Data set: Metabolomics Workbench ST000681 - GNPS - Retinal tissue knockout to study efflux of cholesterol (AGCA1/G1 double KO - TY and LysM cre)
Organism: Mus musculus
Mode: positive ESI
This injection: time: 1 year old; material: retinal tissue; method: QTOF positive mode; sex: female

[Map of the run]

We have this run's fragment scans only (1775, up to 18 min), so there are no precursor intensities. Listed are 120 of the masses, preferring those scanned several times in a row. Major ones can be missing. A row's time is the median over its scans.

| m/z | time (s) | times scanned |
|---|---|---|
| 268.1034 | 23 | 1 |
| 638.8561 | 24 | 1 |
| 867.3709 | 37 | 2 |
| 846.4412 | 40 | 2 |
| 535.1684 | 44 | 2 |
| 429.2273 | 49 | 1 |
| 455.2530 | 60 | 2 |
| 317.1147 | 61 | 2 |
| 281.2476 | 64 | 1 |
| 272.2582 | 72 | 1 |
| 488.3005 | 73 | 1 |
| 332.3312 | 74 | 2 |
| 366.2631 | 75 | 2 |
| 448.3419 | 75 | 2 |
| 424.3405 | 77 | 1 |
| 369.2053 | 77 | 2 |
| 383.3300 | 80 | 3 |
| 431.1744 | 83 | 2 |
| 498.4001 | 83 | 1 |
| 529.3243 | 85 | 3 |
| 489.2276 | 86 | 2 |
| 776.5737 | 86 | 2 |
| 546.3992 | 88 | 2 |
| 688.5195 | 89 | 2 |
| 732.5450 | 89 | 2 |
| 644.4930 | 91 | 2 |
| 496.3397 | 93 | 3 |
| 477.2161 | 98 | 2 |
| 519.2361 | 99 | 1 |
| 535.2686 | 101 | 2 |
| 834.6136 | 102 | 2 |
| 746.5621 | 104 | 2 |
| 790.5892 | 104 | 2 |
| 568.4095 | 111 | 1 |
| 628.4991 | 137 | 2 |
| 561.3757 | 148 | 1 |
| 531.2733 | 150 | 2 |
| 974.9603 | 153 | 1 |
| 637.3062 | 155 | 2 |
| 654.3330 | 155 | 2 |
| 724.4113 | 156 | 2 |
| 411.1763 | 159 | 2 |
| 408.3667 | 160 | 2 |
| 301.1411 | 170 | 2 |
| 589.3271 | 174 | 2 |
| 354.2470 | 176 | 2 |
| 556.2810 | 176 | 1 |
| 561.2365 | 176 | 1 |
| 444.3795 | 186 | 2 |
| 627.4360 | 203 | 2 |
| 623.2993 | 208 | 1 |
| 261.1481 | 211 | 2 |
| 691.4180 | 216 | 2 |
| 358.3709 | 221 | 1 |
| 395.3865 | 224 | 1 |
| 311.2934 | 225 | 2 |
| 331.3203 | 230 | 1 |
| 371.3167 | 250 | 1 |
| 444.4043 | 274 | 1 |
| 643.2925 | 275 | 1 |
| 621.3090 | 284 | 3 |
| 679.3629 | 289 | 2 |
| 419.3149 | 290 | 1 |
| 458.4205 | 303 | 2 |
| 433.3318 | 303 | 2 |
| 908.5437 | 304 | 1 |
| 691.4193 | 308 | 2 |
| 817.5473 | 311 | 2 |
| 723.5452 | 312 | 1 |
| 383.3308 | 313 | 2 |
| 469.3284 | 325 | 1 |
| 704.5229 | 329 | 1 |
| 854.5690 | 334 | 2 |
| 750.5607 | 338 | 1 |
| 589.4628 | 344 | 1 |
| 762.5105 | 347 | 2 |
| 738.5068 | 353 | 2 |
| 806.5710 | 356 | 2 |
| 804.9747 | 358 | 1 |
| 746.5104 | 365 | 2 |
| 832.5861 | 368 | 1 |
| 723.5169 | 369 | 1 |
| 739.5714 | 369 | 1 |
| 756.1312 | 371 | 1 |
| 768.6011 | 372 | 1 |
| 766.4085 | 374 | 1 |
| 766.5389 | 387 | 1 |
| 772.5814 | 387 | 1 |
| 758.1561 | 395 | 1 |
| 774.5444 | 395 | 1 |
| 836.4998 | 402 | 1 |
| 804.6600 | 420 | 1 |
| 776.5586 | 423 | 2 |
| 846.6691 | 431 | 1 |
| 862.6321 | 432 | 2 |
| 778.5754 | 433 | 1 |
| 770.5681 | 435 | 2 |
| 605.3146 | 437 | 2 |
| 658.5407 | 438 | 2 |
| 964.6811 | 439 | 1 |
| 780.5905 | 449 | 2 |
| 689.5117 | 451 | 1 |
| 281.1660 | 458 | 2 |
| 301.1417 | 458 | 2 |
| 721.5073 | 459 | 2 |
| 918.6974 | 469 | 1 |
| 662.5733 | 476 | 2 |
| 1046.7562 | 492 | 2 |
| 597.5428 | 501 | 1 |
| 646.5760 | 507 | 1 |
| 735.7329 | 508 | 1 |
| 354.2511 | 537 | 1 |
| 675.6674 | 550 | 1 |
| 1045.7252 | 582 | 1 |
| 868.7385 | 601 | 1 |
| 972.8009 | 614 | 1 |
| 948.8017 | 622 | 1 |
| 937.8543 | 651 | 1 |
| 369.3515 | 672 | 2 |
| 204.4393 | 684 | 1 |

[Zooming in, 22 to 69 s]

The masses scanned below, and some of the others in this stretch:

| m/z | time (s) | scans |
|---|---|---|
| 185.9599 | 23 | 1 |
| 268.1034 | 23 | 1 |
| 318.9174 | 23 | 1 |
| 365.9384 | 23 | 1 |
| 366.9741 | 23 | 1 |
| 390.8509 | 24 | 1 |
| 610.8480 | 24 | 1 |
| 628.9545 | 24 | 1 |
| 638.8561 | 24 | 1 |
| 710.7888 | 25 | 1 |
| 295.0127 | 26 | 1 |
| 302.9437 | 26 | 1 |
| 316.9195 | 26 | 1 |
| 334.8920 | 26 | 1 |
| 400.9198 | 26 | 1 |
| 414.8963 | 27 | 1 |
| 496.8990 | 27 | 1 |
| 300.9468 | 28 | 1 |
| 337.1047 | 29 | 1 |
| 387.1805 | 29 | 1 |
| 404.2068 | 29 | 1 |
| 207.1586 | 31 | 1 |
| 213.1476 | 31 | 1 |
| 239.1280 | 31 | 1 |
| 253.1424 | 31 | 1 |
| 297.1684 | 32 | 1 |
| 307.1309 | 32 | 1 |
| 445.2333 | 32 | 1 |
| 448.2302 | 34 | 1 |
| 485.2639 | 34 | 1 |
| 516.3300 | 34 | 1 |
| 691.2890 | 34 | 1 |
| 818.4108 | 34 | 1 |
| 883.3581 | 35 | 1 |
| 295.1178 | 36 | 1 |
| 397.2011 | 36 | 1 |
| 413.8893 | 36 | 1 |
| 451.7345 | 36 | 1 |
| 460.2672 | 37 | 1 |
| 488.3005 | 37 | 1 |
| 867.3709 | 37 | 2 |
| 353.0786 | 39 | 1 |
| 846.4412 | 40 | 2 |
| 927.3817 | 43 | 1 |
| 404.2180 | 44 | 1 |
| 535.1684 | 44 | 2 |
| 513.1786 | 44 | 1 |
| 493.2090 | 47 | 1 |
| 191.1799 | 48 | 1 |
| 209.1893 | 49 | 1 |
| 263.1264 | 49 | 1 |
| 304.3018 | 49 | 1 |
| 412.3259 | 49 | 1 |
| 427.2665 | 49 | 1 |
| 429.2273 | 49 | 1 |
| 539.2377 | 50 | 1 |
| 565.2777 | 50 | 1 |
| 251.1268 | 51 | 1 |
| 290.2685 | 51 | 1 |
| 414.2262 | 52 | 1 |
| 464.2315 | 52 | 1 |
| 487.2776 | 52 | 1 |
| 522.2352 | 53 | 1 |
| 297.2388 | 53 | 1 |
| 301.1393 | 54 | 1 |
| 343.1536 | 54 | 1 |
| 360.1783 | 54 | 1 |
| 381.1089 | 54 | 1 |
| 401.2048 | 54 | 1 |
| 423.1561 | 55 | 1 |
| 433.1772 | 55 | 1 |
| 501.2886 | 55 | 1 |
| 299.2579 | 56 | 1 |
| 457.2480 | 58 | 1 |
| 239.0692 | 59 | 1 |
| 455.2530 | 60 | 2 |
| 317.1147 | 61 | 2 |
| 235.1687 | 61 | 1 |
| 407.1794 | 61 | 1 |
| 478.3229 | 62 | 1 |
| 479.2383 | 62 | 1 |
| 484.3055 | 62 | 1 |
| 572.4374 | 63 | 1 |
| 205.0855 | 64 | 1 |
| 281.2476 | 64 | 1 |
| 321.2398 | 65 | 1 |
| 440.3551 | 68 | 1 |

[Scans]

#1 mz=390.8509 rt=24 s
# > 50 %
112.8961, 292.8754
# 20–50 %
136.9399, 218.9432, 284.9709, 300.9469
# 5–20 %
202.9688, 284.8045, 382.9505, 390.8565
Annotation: Reads as inorganic or metal-containing ion.

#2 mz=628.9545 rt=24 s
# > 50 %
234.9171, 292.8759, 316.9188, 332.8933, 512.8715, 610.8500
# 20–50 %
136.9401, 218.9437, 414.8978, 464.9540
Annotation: Reads as inorganic or metal-containing ion.

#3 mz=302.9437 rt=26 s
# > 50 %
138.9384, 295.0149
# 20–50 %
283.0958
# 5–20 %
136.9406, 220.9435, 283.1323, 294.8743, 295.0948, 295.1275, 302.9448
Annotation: Reads as inorganic or metal-containing ion.

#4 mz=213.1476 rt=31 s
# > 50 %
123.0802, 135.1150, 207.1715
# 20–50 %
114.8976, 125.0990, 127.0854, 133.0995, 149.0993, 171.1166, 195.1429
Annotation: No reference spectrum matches. No confident formula.

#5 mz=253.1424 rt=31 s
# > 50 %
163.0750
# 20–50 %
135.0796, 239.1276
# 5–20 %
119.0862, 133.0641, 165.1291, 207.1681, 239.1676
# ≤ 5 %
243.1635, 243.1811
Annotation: Tentative composition C14H21O4+. The call may need more than this one scan.
Annotated peaks: 119.0862: C9H11+ (C5H10O4 lost) | 133.0641: C9H9O+ (C5H12O3 lost) | 163.0750: C10H11O2+ (C4H10O2 lost) | 239.1276: C13H19O4+ (CH2 lost)

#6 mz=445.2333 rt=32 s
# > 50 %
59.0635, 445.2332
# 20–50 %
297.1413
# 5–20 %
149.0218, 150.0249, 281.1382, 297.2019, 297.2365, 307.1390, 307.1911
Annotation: Ion formula C24H33N2O6+; adduct and structure open. Another ion of the same compound would help confirm this.

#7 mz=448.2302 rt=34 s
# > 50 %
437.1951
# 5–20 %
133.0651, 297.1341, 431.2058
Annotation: Tentative composition C24H34NO7+. This scan alone may not settle the call. Much of the strong signal is not assigned to this ion.

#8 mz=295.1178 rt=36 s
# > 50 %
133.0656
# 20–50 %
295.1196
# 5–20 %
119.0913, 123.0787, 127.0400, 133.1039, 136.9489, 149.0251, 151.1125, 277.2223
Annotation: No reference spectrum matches. No confident formula. Losses from the precursor: C6H10O5 to 133.0656. Low-mass fragments fit 151.1125 C10H15O+, 127.0400 C6H7O3+.

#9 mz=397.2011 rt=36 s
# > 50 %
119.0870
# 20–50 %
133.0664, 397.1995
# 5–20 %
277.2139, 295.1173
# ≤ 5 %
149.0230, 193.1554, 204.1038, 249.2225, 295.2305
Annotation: Ion formula C24H29O5+; adduct and structure open. This scan alone may not settle the call.
Annotated peaks: 119.0870: C9H11+ | 149.0230: C8H5O3+ | 397.1995: C24H29O5+ precursor
Candidates for C24H30O6 [M+H-H2O]+, with the chance of each: Dimethyldibenzylidene sorbitol, Cc1ccc(C2OC3COC(c4ccc(C)c(C)c4)OC3C(C(O)CO)O2)cc1C (17%) | Cc1ccc(C)c(C2OC3COC(c4cc(C)ccc4C)OC3C(C(O)CO)O2)c1 (6%) | something else (77%)

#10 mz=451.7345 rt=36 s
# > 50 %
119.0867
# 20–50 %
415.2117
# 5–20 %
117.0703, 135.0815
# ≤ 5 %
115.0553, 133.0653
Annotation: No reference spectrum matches. No confident formula. Low-mass fragments fit 135.0815 C9H11O+, 119.0867 C9H11+, 117.0703 C9H9+.

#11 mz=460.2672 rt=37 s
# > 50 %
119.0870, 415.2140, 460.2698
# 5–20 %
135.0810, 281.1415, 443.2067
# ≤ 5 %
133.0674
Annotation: Tentative composition C26H38NO6+.
Annotated peaks: 119.0870: C9H11+ | 135.0810: C9H11O+ | 415.2140: C24H31O6+ (C2H7N lost) | 460.2698: C26H38NO6+ precursor

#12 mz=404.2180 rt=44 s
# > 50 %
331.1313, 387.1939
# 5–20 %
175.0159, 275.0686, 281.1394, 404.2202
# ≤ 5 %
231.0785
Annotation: Reads as metal adduct ion.

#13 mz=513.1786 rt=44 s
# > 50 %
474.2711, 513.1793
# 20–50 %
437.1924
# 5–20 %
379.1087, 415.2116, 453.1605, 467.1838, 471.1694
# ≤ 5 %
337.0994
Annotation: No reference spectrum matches. No confident formula. Losses from the precursor: C2H2O to 471.1694, C2H4O2 to 453.1605.

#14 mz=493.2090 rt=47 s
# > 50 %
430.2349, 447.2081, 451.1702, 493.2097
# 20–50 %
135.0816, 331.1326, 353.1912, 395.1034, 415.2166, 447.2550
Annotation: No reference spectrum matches. No confident formula. Low-mass fragments fit 135.0816 C9H11O+.

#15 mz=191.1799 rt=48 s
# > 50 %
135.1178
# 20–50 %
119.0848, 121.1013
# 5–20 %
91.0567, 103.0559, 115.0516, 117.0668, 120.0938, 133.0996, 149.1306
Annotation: Ion formula C14H23+; adduct and structure open. This scan alone may not settle the call.
Annotated peaks: 119.0848: C9H11+ (C5H12 lost) | 120.0938: C9H12+• | 121.1013: C9H13+ (C5H10 lost) | 135.1178: C10H15+ (C4H8 lost)

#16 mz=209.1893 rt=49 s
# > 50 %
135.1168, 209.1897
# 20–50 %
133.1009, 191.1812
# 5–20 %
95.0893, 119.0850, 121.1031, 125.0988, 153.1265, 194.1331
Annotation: Ion formula C14H25O+; adduct and structure open.

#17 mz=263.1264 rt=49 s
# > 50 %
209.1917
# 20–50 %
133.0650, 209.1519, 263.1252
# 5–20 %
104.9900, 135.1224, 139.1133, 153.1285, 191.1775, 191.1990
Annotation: Tentative composition C15H19O4+. This scan alone may not settle the call. Much of the strong signal is not assigned to this ion.

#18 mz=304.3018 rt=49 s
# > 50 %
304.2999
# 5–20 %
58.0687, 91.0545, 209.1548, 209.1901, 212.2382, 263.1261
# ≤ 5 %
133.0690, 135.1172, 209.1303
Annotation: Tentative composition C21H38N+. This scan alone may not settle the call.

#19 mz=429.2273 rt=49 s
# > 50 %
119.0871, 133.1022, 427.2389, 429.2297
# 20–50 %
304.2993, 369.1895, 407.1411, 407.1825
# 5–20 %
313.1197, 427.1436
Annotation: Tentative composition C25H33O6+. This scan alone may not settle the call. Much of the strong signal is not assigned to this ion.

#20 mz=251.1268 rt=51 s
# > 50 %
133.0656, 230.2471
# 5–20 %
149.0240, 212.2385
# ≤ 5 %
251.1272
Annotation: Tentative composition C14H19O4+. This scan alone may not settle the call. Much of the strong signal is not assigned to this ion.

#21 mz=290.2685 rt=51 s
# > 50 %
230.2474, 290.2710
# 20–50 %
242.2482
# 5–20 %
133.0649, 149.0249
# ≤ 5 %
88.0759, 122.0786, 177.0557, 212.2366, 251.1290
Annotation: Tentative composition C16H36NO3+.
Annotated peaks: 88.0759: C4H10NO+ | 212.2366: C14H30N+ (C2H6O3 lost) | 230.2474: C14H32NO+ (C2H4O2 lost) | 242.2482: C15H32NO+ (CH4O2 lost) | 290.2710: C16H36NO3+ precursor
Candidates for C16H36NO3 [M]+, with the chance of each: dodecyl-hydroxy-bis(2-hydroxyethyl)azanium, CCCCCCCCCCCC[N+](O)(CCO)CCO (7%) | CCCCCCCCCCCC[N+](CO)(CO)CCO (in silico) (6%) | something else (87%)

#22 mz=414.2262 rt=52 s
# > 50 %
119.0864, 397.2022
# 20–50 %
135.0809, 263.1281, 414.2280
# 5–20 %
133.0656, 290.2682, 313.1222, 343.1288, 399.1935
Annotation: C24H32NO5+; most likely C24H28O5 as [M+NH4]+. No structure assigned.
Annotated peaks: 119.0864: C9H11+ | 133.0656: C9H9O+ | 135.0809: C9H11O+ | 263.1281: C15H19O4+ (C9H13NO lost) | 397.2022: C24H29O5+ (NH3 lost) | 414.2280: C24H32NO5+ precursor

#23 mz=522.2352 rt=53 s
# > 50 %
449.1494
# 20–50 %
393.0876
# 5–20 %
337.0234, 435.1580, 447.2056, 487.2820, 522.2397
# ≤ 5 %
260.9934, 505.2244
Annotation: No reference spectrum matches. Candidate ion formulas, none certain: C23H40NO10S+ 0.14. Losses from the precursor: C2H5NO2 to 447.2056.

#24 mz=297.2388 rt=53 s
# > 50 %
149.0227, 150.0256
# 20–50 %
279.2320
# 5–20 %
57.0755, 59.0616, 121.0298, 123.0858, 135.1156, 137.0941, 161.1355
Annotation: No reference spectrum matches. No confident formula. Low-mass fragments fit 59.0616 C2H7N2+.

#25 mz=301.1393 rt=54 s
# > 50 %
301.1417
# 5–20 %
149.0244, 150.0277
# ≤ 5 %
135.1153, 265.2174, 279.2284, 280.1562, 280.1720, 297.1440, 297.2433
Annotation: Tentative composition C16H22NaO4+. This scan alone may not settle the call.

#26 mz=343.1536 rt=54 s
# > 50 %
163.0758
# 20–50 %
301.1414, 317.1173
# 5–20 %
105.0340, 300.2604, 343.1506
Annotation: [M+H]+ of C20H22O5, probably Di(propylene glycol) dibenzoate, CC(COCC(C)OC(=O)c1ccccc1)OC(=O)c1ccccc1.
Annotated peaks: 105.0340: C7H5O+ benzoyl | 163.0758: C10H11O2+ (C10H12O3 lost)
Candidates for C20H22O5 [M+H]+, with the chance of each: Di(propylene glycol) dibenzoate, CC(COCC(C)OC(=O)c1ccccc1)OC(=O)c1ccccc1 (71%) | 2-(2-benzoyloxypropoxy)propyl benzoate, CC(COC(=O)c1ccccc1)OCC(C)OC(=O)c1ccccc1 (8%) | 3-(2-benzoyloxypropoxy)propyl benzoate, CC(COCCCOC(=O)c1ccccc1)OC(=O)c1ccccc1 (4%) | something else (17%)

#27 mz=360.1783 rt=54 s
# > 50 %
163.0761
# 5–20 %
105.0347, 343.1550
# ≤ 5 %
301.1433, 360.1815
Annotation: Comes out with scan 26, and together they fit one molecule, C20H22O5, as [M+H]+ there and [M+NH4]+ here. Tentatively Di(propylene glycol) dibenzoate, CC(COCC(C)OC(=O)c1ccccc1)OC(=O)c1ccccc1 or a related isomer (C20H22O5, [M+NH4]+).
Annotated peaks: 105.0347: C7H5O+ | 163.0761: C10H11O2+ (C10H15NO3 lost) | 343.1550: C20H23O5+ (NH3 lost) | 360.1815: C20H26NO5+ precursor
Candidates for C20H22O5 [M+NH4]+, with the chance of each: Di(propylene glycol) dibenzoate, CC(COCC(C)OC(=O)c1ccccc1)OC(=O)c1ccccc1 (40%) | 3-(3-benzoyloxypropoxy)propyl benzoate, O=C(OCCCOCCCOC(=O)c1ccccc1)c1ccccc1 (8%) | 2-(2-benzoyloxypropoxy)propyl benzoate, CC(COC(=O)c1ccccc1)OCC(C)OC(=O)c1ccccc1 (4%) | 2-(1-benzoyloxypropan-2-yloxy)propyl benzoate, CC(COC(=O)c1ccccc1)OC(C)COC(=O)c1ccccc1 (3%) | something else (45%)

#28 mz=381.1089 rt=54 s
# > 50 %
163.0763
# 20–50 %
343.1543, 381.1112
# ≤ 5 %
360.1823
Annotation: Elutes with scan 26, and the two masses fit one molecule, C20H22O5, as [M+H]+ there and [M+K]+ here. Tentatively Di(propylene glycol) dibenzoate, CC(COCC(C)OC(=O)c1ccccc1)OC(=O)c1ccccc1 (C20H22O5, [M+K]+). Another ion of the same compound would help confirm this.
Annotated peaks: 163.0763: C10H11O2+ | 381.1112: C20H22KO5+ precursor

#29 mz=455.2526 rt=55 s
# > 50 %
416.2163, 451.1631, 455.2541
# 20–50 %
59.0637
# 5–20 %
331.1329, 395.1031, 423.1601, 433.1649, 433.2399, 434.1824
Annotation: Tentative composition C26H35N2O5+. Another ion of the same compound would help confirm this.

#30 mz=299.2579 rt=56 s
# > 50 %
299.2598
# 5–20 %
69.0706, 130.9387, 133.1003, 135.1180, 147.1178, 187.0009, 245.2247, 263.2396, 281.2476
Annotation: Tentative composition C18H35O3+. This scan alone may not settle the call.

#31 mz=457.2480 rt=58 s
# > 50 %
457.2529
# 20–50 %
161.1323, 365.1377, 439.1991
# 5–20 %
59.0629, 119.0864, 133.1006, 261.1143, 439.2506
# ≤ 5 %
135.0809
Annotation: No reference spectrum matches. No confident formula. Low-mass fragments fit 161.1323 C12H17+, 119.0864 C9H11+.

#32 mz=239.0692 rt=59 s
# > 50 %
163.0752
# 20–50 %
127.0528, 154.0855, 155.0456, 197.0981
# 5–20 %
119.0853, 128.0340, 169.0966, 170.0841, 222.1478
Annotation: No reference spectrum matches. No confident formula. Low-mass fragments fit 119.0853 C9H11+.

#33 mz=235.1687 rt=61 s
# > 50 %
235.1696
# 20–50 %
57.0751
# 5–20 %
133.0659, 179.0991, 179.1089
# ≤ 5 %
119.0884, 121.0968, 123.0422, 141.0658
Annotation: [M+H]+ of C15H22O2, probably Petasol, C=C(C)C1CC2(C)C(=CC1=O)CCC(O)C2C.

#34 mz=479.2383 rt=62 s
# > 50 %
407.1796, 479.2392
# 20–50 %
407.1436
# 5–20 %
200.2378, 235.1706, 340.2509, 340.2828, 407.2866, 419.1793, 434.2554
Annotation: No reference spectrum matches. Candidate ion formulas, none certain: C28H35N2O3S+ 0.12.

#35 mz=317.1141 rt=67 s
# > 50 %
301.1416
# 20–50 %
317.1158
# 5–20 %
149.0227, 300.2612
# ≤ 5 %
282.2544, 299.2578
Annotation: Ion formula C16H22KO4+; adduct and structure open. This scan alone may not settle the call. Much of the strong signal is not assigned to this ion.

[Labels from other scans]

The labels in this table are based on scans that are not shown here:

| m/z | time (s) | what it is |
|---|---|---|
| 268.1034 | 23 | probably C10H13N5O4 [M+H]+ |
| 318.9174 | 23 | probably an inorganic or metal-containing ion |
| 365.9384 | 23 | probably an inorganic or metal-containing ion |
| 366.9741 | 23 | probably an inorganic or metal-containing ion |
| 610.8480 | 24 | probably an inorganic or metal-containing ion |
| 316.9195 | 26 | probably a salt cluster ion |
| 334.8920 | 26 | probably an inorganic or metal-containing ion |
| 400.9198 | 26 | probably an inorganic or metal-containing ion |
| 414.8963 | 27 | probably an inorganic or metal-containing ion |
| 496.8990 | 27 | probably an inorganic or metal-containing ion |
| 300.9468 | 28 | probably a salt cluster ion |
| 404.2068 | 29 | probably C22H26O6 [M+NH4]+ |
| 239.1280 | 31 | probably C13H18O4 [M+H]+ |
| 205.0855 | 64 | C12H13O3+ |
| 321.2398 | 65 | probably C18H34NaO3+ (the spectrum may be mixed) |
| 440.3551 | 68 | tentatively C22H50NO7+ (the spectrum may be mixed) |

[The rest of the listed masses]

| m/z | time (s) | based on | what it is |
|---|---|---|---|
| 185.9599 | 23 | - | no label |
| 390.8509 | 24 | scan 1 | probably an inorganic or metal-containing ion |
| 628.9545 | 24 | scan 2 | probably an inorganic or metal-containing ion |
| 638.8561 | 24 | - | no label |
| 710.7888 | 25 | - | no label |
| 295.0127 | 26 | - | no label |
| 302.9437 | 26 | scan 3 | probably an inorganic or metal-containing ion |
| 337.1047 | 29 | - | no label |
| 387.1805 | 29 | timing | probably [M+H]+ of the molecule that gives 404.2068 (C22H26O6) |
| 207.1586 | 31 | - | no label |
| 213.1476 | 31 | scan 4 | no label |
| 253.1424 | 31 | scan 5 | tentatively C14H21O4+ |
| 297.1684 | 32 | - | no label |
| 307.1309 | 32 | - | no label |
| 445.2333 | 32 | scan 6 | probably C24H33N2O6+ |
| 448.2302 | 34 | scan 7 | tentatively C24H34NO7+ (the spectrum may be mixed) |
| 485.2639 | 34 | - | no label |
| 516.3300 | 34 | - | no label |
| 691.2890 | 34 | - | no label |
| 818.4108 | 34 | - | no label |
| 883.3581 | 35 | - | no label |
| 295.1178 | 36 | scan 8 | no label |
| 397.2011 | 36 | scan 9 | probably C24H29O5+ |
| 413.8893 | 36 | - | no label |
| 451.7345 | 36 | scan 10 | no label |
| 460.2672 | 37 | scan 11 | tentatively C26H38NO6+ |
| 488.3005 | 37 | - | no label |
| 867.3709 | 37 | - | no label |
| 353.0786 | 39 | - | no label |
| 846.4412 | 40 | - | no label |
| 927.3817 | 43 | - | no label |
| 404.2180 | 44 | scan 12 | probably a metal adduct ion |
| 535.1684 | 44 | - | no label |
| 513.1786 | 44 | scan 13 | no label |
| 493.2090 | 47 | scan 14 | no label |
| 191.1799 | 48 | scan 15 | probably C14H23+ |
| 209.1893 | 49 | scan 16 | probably C14H25O+ |
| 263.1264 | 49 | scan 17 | tentatively C15H19O4+ (the spectrum may be mixed) |
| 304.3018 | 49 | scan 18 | tentatively C21H38N+ |
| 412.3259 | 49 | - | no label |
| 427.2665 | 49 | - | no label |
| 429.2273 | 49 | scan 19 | tentatively C25H33O6+ (the spectrum may be mixed) |
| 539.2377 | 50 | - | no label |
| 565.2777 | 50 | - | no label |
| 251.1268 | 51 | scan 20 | tentatively C14H19O4+ (the spectrum may be mixed) |
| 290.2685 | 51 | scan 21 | tentatively C16H36NO3+ |
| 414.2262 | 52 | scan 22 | probably C24H28O5 [M+NH4]+ |
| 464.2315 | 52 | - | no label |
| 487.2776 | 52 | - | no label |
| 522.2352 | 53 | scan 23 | no label |
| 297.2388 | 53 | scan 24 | no label |
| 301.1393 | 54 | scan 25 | tentatively C16H22NaO4+ |
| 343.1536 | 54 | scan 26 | likely Di(propylene glycol) dibenzoate, C20H22O5 [M+H]+, usually a lab contaminant |
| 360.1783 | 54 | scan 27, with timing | probably [M+NH4]+ of the molecule that gives 343.1536 (likely Di(propylene glycol) dibenzoate), usually a lab contaminant |
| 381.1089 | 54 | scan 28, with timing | probably [M+K]+ of the molecule that gives 343.1536 (likely Di(propylene glycol) dibenzoate), usually a lab contaminant |
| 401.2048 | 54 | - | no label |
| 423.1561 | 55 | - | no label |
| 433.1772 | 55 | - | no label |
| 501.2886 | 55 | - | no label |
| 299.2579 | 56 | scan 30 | tentatively C18H35O3+ |
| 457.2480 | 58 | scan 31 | no label |
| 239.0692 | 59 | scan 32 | no label |
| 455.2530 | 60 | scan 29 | tentatively C26H35N2O5+ |
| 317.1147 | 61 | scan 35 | probably C16H22KO4+ (the spectrum may be mixed) |
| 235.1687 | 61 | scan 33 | likely Petasol, C15H22O2 [M+H]+ |
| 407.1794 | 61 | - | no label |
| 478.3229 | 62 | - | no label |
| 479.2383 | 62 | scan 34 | no label |
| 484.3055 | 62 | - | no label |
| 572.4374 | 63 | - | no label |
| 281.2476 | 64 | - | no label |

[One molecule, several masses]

- At 29 s, 2 masses probably come from one molecule, C22H26O6: 404.2068 [M+NH4]+ and 387.1805 [M+H]+.
- At 54 s, 3 masses probably come from one molecule, likely Di(propylene glycol) dibenzoate (C20H22O5), usually a lab contaminant: 343.1536 [M+H]+, 360.1783 [M+NH4]+ and 381.1089 [M+K]+.